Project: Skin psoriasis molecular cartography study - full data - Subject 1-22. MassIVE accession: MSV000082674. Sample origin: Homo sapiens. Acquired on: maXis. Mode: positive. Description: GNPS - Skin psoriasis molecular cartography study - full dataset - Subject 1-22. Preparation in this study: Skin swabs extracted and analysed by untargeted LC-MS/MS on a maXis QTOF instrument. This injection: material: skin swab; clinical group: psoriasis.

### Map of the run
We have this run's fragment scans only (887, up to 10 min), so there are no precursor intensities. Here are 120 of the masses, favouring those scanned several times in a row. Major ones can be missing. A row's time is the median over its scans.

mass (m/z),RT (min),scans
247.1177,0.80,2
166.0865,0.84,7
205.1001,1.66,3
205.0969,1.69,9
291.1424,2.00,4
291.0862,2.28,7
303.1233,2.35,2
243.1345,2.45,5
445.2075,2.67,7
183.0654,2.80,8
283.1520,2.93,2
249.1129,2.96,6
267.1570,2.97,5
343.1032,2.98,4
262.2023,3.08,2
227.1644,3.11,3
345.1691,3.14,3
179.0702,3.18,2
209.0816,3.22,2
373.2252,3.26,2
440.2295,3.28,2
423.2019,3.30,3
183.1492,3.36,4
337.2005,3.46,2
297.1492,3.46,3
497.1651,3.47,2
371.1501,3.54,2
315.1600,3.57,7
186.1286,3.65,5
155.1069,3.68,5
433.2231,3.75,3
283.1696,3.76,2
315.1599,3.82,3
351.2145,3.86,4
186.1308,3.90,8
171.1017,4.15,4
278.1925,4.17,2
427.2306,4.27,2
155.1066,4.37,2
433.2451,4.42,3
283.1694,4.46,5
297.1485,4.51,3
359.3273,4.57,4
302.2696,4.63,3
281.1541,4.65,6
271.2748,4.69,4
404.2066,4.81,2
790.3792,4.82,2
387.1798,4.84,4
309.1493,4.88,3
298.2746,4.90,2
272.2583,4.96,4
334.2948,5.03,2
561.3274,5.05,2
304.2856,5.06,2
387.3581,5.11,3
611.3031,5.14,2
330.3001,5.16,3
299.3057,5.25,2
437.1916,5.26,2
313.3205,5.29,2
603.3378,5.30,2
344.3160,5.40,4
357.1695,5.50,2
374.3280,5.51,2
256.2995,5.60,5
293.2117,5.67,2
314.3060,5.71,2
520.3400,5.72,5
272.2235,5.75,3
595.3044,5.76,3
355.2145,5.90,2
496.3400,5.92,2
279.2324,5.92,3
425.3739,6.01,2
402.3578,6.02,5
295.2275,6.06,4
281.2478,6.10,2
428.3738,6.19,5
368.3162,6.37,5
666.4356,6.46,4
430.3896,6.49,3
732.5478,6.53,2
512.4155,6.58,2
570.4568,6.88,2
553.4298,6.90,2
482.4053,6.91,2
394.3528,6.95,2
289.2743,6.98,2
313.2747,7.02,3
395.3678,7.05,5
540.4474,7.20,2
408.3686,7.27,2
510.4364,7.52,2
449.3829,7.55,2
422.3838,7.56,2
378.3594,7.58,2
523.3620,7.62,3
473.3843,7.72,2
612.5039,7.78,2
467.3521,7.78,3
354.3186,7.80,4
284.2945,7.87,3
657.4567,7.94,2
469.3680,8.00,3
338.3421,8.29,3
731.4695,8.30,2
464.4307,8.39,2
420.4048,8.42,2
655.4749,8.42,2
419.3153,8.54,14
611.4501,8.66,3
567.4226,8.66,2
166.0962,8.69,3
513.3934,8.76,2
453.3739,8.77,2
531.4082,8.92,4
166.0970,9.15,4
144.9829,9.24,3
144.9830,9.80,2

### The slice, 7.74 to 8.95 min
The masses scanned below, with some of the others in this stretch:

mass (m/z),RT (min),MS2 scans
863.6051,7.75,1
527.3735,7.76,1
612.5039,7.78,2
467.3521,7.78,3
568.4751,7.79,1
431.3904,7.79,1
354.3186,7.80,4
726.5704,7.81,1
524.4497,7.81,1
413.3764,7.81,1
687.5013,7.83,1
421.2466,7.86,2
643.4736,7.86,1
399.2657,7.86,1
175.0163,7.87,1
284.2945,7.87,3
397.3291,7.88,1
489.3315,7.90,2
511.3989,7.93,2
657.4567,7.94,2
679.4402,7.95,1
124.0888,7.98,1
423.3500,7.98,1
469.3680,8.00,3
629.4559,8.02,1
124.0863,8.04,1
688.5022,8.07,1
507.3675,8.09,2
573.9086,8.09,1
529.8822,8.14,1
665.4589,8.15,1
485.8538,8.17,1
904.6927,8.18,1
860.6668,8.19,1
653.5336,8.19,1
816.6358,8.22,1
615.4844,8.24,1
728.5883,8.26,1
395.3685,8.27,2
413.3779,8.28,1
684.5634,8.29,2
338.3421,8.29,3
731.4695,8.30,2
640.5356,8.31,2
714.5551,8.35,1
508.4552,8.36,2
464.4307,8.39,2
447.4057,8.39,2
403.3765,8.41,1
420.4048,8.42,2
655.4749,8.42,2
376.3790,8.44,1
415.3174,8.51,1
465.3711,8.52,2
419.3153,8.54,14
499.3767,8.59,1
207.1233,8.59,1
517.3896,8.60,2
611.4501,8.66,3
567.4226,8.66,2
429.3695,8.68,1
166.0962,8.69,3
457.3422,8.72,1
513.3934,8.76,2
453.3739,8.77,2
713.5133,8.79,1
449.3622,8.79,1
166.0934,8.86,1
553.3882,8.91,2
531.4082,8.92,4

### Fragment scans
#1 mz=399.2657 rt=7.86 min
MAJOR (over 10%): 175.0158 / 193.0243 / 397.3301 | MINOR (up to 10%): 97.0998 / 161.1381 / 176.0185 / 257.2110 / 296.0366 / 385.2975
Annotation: Tentative composition C22H40O4P+. Estimated probability 0.67.
Ranked candidates for C22H39O4P [M+H]+:
  bis(2-ethylhexyl) phenyl phosphate, CCCCC(CC)COP(=O)(OCC(CC)CCCC)Oc1ccccc1 15%
  bis(6-methylheptyl) phenyl phosphate, CC(C)CCCCCOP(=O)(OCCCCCC(C)C)Oc1ccccc1 10%
  dioctyl phenyl phosphate, CCCCCCCCOP(=O)(OCCCCCCCC)Oc1ccccc1 6%
  not listed 69%
Peak formulas, by exact mass:
  m/z 175.0158 C6H8O4P+

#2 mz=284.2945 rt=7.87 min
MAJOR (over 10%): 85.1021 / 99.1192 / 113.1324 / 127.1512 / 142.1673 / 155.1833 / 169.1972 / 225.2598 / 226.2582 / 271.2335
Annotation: The ion is C18H38NO+.

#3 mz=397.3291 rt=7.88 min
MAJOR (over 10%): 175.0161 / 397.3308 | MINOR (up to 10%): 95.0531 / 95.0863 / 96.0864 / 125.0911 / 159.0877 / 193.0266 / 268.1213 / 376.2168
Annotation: Tentative composition C22H46NaO4+. Another ion of the same compound would help confirm this.

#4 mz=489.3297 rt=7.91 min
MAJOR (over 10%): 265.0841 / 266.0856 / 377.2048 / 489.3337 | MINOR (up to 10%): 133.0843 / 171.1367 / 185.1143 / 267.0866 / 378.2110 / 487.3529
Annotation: Tentative composition C24H51NaO6P+. This scan alone may not settle the call.

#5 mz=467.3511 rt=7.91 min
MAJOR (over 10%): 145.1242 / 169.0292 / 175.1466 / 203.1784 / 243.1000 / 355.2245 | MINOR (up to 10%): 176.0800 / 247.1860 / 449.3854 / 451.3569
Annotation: Tentative composition C31H47O3+. Estimated probability 0.83.
Peak formulas, by exact mass:
  m/z 355.2245 C23H31O3+ (loss of C8H16)
  m/z 243.1000 C15H15O3+
  m/z 203.1784 C15H23+

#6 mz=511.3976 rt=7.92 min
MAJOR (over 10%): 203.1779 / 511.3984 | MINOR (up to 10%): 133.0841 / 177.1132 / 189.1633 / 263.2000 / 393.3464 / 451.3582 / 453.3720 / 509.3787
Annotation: Tentative composition C28H56NaO6+. Another ion of the same compound would help confirm this.

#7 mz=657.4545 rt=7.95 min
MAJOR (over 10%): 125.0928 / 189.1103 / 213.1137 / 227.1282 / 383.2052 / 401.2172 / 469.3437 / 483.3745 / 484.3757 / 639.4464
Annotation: Tentative composition C36H65O10+.
Peak formulas, by exact mass:
  m/z 639.4464 C36H63O9+ (loss of H2O)
  m/z 401.2172 C20H33O8+
  m/z 383.2052 C20H31O7+
  m/z 227.1282 C12H19O4+

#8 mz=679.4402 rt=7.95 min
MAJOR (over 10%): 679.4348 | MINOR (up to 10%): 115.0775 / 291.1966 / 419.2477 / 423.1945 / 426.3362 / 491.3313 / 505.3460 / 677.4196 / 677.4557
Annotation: The ion is C36H64NaO10+. This scan alone may not settle the call.

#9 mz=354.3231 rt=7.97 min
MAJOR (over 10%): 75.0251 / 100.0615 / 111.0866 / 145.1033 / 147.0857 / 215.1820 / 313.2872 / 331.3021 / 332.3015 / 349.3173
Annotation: Unknown.

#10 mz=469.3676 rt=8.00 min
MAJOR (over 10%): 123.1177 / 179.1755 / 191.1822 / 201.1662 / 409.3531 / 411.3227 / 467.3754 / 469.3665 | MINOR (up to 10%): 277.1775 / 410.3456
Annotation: Tentative composition C31H49O3+.

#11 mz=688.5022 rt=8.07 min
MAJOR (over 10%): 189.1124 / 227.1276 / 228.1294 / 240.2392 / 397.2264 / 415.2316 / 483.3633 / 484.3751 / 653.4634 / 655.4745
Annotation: Tentative composition C37H70NO10+.
Peak formulas, by exact mass:
  m/z 653.4634 C37H65O9+ (loss of H2O + NH3)
  m/z 415.2316 C21H35O8+
  m/z 227.1276 C12H19O4+
  m/z 189.1124 C9H17O4+

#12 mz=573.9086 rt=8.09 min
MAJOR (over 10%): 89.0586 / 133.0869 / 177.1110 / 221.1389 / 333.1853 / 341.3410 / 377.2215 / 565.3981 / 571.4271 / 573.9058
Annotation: Low-mass fragments fit 89.0586 C4H9O2+. Possible markers: 89.0586 (polyethylene glycol unit).

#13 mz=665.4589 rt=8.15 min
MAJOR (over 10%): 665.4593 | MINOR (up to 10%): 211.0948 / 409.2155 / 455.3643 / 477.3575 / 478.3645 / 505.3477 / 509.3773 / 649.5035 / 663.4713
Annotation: Tentative composition C36H66NaO9+. Another ion of the same compound would help confirm this.

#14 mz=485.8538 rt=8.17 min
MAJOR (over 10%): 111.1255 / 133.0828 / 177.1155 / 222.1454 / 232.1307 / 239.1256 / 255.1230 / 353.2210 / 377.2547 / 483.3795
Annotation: No confident match or formula.

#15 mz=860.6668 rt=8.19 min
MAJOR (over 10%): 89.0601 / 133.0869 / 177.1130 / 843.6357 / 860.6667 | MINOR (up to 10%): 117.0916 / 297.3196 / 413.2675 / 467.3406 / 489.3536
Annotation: Precursor loses NH3 to 843.6357. Low-mass fragments fit 117.0916 C6H13O2+, 89.0601 C4H9O2+. Possible markers: 89.0601 (polyethylene glycol unit).

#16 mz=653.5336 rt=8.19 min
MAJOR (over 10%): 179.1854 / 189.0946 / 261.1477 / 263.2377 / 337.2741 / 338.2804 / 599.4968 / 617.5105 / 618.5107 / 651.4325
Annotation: Tentative composition C39H73O7+.
Peak formulas, by exact mass:
  m/z 617.5105 C39H69O5+ (loss of 2 H2O)
  m/z 337.2741 C21H37O3+
  m/z 263.2377 C18H31O+
  m/z 261.1477 C16H21O3+

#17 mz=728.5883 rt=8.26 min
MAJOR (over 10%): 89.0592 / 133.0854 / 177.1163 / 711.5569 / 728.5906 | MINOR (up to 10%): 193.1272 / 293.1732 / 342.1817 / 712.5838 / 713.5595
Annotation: Tentative composition C38H82NO11+.

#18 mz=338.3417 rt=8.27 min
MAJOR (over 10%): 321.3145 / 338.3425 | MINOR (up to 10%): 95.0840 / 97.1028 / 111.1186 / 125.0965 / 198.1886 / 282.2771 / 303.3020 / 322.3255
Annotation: A weak lead: FA 22:1 amide, C22H43NO, [M+H]+. Estimated probability 0.59.
Peak formulas, by exact mass:
  m/z 338.3425 precursor
  m/z 321.3145 C22H41O+ (loss of NH3)
  m/z 303.3020 C22H39+ (loss of H2O + NH3)
  m/z 282.2771 C18H36NO+ (loss of C4H8)
  m/z 125.0965 C8H13O+

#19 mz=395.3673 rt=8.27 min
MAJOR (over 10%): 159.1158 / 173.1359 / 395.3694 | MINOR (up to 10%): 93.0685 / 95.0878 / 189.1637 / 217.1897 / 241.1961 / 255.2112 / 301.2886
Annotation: The ion is C29H47+.

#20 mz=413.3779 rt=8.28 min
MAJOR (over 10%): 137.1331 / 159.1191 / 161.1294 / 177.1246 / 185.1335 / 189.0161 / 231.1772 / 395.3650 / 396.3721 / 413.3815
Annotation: Low-mass fragments fit 137.1331 C10H17+.

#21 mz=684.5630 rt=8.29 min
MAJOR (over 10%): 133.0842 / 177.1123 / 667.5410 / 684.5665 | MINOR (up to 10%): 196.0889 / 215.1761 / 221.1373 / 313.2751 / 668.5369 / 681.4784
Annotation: Tentative composition C36H78NO10+. This scan alone may not settle the call.

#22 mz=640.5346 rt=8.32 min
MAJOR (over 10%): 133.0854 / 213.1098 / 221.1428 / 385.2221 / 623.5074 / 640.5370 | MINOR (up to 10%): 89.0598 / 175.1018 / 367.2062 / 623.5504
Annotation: Tentative composition C34H74NO9+.

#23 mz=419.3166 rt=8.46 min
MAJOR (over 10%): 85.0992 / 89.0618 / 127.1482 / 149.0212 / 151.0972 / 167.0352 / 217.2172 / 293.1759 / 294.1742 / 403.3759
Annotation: Likely formula C26H42O4 ([M+H]+, ion C26H43O4+). Estimated probability 0.86. Likely class: Benzene and substituted derivatives.
Ranked candidates for C26H42O4 [M+H]+:
  Diisononyl phthalate, CC(C)CCCCCCOC(=O)c1ccccc1C(=O)OCCCCCCC(C)C 23%
  Bis(3,5,5-trimethylhexyl) phthalate, CC(CCOC(=O)c1ccccc1C(=O)OCCC(C)CC(C)(C)C)CC(C)(C)C 5%
  bis(3,4,4-trimethylhexyl) benzene-1,2-dicarboxylate, CCC(C)(C)C(C)CCOC(=O)c1ccccc1C(=O)OCCC(C)C(C)(C)CC 4%
  Octyl decyl phthalate, CCCCCCCCCCOC(=O)c1ccccc1C(=O)OCCCCCCCC 4%
  bis(7-methyloctan-2-yl) benzene-1,2-dicarboxylate, CC(C)CCCCC(C)OC(=O)c1ccccc1C(=O)OC(C)CCCCC(C)C 4%
  not listed 60%
Peak formulas, by exact mass:
  m/z 293.1759 C17H25O4+ (loss of C9H18)
  m/z 217.2172 C13H29O2+
  m/z 151.0972 C6H15O4+
  m/z 127.1482 C9H19+

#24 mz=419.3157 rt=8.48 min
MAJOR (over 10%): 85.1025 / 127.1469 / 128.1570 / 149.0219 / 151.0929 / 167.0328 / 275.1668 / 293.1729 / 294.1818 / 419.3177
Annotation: The ion is C26H43O4+. This scan alone may not settle the call.

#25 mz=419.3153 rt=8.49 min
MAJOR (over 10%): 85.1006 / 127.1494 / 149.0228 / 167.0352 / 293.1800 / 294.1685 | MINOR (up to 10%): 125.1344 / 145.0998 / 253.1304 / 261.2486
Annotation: The ion is C26H43O4+. This scan alone may not settle the call.

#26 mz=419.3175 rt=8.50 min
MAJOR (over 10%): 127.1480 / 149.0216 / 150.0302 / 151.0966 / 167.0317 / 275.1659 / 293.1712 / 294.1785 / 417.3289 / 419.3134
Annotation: The ion is C26H43O4+. This scan alone may not settle the call. Some main peaks are unassigned, so the spectrum may be mixed.

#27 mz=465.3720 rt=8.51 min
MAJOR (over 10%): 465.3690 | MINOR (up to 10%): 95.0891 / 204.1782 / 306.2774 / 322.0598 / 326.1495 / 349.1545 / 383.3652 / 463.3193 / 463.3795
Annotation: Tentative composition C30H50NaO2+. Another ion of the same compound would help confirm this.

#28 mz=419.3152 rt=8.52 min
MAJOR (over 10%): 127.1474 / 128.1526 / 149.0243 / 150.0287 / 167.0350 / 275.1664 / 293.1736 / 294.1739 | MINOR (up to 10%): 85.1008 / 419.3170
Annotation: [M+H]+ of C26H42O4; a weak lead is Diisononyl phthalate, CC(C)CCCCCCOC(=O)c1ccccc1C(=O)OCCCCCCC(C)C or something close to it. Estimated probability 0.64. Likely class: Benzene and substituted derivatives.
Ranked candidates for C26H42O4 [M+H]+:
  Diisononyl phthalate, CC(C)CCCCCCOC(=O)c1ccccc1C(=O)OCCCCCCC(C)C 43%
  Bis(3,5,5-trimethylhexyl) phthalate, CC(CCOC(=O)c1ccccc1C(=O)OCCC(C)CC(C)(C)C)CC(C)(C)C 6%
  Di(2,6-dimethyl-4-heptyl) phthalate, CC(C)CC(CC(C)C)OC(=O)c1ccccc1C(=O)OC(CC(C)C)CC(C)C 3%
  bis(4,6-dimethylheptyl) benzene-1,2-dicarboxylate, CC(C)CC(C)CCCOC(=O)c1ccccc1C(=O)OCCCC(C)CC(C)C 3%
  not listed 45%
Peak formulas, by exact mass:
  m/z 419.3170 precursor
  m/z 293.1736 C17H25O4+ (loss of C9H18)
  m/z 167.0350 C8H7O4+
  m/z 149.0243 C8H5O3+
  m/z 127.1474 C9H19+
  m/z 85.1008 C6H13+

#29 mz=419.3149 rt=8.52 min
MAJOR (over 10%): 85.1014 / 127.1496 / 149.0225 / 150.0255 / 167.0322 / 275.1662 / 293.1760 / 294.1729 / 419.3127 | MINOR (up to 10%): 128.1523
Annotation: Likely formula C26H42O4 ([M+H]+, ion C26H43O4+). Estimated probability 0.90. Likely class: Benzene and substituted derivatives. This scan alone may not settle the call.
Peak formulas, by exact mass:
  m/z 419.3127 precursor
  m/z 293.1760 C17H25O4+ (loss of C9H18)
  m/z 149.0225 C8H5O3+
  m/z 85.1014 C6H13+

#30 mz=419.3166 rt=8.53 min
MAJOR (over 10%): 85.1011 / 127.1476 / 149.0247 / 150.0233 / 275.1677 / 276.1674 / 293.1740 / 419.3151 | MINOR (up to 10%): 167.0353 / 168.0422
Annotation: The ion is C26H43O4+. This scan alone may not settle the call.

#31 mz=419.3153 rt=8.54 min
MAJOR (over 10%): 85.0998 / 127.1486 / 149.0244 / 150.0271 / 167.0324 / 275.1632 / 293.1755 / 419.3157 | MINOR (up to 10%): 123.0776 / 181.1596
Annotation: Likely formula C26H42O4 ([M+H]+, ion C26H43O4+). Estimated probability 0.91. Likely class: Benzene and substituted derivatives. This scan alone may not settle the call.
Peak formulas, by exact mass:
  m/z 419.3157 precursor
  m/z 293.1755 C17H25O4+ (loss of C9H18)
  m/z 275.1632 C17H23O3+ (loss of C9H20O)
  m/z 181.1596 C12H21O+
  m/z 149.0244 C8H5O3+
  m/z 127.1486 C9H19+

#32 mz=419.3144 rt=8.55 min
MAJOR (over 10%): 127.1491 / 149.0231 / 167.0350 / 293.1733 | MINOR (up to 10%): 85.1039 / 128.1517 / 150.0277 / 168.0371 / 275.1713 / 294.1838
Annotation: [M+H]+ of C26H42O4; a weak lead is Diisononyl phthalate, CC(C)CCCCCCOC(=O)c1ccccc1C(=O)OCCCCCCC(C)C or something close to it. Estimated probability 0.62. Likely class: Benzene and substituted derivatives.
Ranked candidates for C26H42O4 [M+H]+:
  Diisononyl phthalate, CC(C)CCCCCCOC(=O)c1ccccc1C(=O)OCCCCCCC(C)C 42%
  Bis(3,5,5-trimethylhexyl) phthalate, CC(CCOC(=O)c1ccccc1C(=O)OCCC(C)CC(C)(C)C)CC(C)(C)C 6%
  Di(2,6-dimethyl-4-heptyl) phthalate, CC(C)CC(CC(C)C)OC(=O)c1ccccc1C(=O)OC(CC(C)C)CC(C)C 3%
  bis(4,6-dimethylheptyl) benzene-1,2-dicarboxylate, CC(C)CC(C)CCCOC(=O)c1ccccc1C(=O)OCCCC(C)CC(C)C 3%
  not listed 46%
Peak formulas, by exact mass:
  m/z 293.1733 C17H25O4+ (loss of C9H18)
  m/z 167.0350 C8H7O4+
  m/z 149.0231 C8H5O3+
  m/z 127.1491 C9H19+

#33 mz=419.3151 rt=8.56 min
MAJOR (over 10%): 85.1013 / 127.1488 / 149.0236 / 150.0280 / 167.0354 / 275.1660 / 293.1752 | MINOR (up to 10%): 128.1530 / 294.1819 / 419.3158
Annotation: [M+H]+ of C26H42O4; a weak lead is Diisononyl phthalate, CC(C)CCCCCCOC(=O)c1ccccc1C(=O)OCCCCCCC(C)C or something close to it. Estimated probability 0.64. Likely class: Benzene and substituted derivatives.
Ranked candidates for C26H42O4 [M+H]+:
  Diisononyl phthalate, CC(C)CCCCCCOC(=O)c1ccccc1C(=O)OCCCCCCC(C)C 43%
  Bis(3,5,5-trimethylhexyl) phthalate, CC(CCOC(=O)c1ccccc1C(=O)OCCC(C)CC(C)(C)C)CC(C)(C)C 6%
  Di(2,6-dimethyl-4-heptyl) phthalate, CC(C)CC(CC(C)C)OC(=O)c1ccccc1C(=O)OC(CC(C)C)CC(C)C 3%
  bis(4,6-dimethylheptyl) benzene-1,2-dicarboxylate, CC(C)CC(C)CCCOC(=O)c1ccccc1C(=O)OCCCC(C)CC(C)C 3%
  not listed 45%
Peak formulas, by exact mass:
  m/z 419.3158 precursor
  m/z 293.1752 C17H25O4+ (loss of C9H18)
  m/z 275.1660 C17H23O3+ (loss of C9H20O)
  m/z 149.0236 C8H5O3+
  m/z 127.1488 C9H19+
  m/z 85.1013 C6H13+

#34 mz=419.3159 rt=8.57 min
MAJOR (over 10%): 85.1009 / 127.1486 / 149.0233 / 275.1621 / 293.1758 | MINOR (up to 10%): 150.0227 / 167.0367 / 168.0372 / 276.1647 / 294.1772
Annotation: Likely Diisononyl phthalate, CC(C)CCCCCCOC(=O)c1ccccc1C(=O)OCCCCCCC(C)C or a close isomer (C26H42O4, [M+H]+). Estimated probability 0.73. Likely class: Benzene and substituted derivatives.
Peak formulas, by exact mass:
  m/z 293.1758 C17H25O4+ (loss of C9H18)
  m/z 275.1621 C17H23O3+ (loss of C9H20O)
  m/z 149.0233 C8H5O3+
  m/z 127.1486 C9H19+
  m/z 85.1009 C6H13+

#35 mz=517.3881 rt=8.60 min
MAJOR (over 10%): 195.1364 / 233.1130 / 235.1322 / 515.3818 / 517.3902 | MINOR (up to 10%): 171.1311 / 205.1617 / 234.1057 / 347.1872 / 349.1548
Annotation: Tentative composition C32H53O5+. This scan alone may not settle the call.

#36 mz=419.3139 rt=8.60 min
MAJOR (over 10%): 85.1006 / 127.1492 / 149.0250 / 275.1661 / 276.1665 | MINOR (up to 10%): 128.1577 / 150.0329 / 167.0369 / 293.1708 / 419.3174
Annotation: The ion is C26H43O4+. This scan alone may not settle the call. Some main peaks are unassigned, so the spectrum may be mixed.

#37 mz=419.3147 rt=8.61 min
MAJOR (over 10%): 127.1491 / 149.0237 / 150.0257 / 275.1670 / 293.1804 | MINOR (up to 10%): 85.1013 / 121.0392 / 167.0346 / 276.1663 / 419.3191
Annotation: [M+H]+ of C26H42O4; a weak lead is Diisononyl phthalate, CC(C)CCCCCCOC(=O)c1ccccc1C(=O)OCCCCCCC(C)C or something close to it. Estimated probability 0.69. Likely class: Benzene and substituted derivatives. This scan alone may not settle the call.
Peak formulas, by exact mass:
  m/z 419.3191 precursor
  m/z 167.0346 C8H7O4+
  m/z 149.0237 C8H5O3+
  m/z 127.1491 C9H19+
  m/z 85.1013 C6H13+

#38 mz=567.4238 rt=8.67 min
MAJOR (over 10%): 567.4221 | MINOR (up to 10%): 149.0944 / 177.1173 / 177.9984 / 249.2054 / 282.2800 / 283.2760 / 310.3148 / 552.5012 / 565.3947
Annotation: Unassigned.

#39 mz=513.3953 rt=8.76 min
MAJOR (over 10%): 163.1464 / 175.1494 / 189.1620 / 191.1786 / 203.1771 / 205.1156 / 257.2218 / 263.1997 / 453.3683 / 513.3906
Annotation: The ion is C33H53O4+. This scan alone may not settle the call.

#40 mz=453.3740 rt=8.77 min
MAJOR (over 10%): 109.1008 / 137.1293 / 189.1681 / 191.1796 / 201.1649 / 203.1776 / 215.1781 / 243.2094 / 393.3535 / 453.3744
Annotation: The ion is C31H49O2+.

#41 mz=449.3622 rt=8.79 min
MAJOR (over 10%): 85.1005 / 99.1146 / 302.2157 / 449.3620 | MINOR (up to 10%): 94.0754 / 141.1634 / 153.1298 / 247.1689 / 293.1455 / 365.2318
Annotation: Low-mass fragments fit 141.1634 C10H21+, 85.1005 C6H13+.

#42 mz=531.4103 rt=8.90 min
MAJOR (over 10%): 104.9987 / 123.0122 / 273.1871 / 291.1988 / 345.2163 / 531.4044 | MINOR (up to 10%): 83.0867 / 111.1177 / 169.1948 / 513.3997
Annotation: Tentative composition C30H59O5S+.

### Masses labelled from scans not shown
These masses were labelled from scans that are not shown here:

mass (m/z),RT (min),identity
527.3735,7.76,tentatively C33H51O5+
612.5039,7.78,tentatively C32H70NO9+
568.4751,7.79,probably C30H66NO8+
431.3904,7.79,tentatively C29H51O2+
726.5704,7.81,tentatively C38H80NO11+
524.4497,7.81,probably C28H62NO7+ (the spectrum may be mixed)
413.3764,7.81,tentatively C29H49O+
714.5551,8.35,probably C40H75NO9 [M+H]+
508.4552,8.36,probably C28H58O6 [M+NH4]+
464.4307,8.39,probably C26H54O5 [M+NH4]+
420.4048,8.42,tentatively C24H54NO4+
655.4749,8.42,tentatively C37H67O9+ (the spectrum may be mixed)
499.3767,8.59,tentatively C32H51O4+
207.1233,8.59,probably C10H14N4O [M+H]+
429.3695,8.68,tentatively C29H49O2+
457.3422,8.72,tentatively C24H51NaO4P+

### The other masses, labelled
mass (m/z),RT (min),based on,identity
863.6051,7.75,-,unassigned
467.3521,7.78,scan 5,tentatively C31H47O3+
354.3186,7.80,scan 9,unassigned
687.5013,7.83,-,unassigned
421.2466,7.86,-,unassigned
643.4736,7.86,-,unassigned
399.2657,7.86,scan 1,tentatively C22H40O4P+
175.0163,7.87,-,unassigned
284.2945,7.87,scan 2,probably C18H38NO+
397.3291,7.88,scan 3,tentatively C22H46NaO4+
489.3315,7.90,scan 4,tentatively C24H51NaO6P+
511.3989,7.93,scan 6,tentatively C28H56NaO6+
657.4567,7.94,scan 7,tentatively C36H65O10+
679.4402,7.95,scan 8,probably C36H64NaO10+
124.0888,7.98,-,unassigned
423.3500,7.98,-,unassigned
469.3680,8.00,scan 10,tentatively C31H49O3+
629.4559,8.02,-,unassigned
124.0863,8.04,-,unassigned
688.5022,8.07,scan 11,tentatively C37H70NO10+
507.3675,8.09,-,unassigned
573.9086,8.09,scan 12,unassigned
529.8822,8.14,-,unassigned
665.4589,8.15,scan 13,tentatively C36H66NaO9+
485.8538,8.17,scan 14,unassigned
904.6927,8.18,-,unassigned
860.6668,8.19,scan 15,unassigned
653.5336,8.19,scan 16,tentatively C39H73O7+
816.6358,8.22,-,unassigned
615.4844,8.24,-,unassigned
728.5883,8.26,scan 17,tentatively C38H82NO11+
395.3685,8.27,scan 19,probably C29H47+
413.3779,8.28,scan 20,unassigned
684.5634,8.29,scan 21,tentatively C36H78NO10+
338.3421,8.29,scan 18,"tentatively FA 22:1 amide, C22H43NO [M+H]+, usually a lab contaminant"
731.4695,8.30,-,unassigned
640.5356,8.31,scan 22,tentatively C34H74NO9+
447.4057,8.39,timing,probably [M+H]+ of the molecule that gives 464.4307 (C26H54O5)
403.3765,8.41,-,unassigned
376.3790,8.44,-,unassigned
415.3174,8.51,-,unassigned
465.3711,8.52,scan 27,tentatively C30H50NaO2+
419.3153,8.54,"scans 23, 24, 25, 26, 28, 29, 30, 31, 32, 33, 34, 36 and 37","likely Diisononyl phthalate or an isomer, C26H42O4 [M+H]+, usually a lab contaminant"
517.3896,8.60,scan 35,tentatively C32H53O5+
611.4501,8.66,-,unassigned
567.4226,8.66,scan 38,unassigned
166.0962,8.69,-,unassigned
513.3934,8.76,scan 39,probably C33H53O4+
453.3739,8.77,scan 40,probably C31H49O2+
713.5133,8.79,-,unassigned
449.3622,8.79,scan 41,unassigned
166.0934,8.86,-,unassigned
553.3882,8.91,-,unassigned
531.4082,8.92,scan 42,tentatively C30H59O5S+

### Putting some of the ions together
- At 8.39 min, 2 masses probably come from one molecule, C26H54O5: 464.4307 [M+NH4]+ and 447.4057 [M+H]+.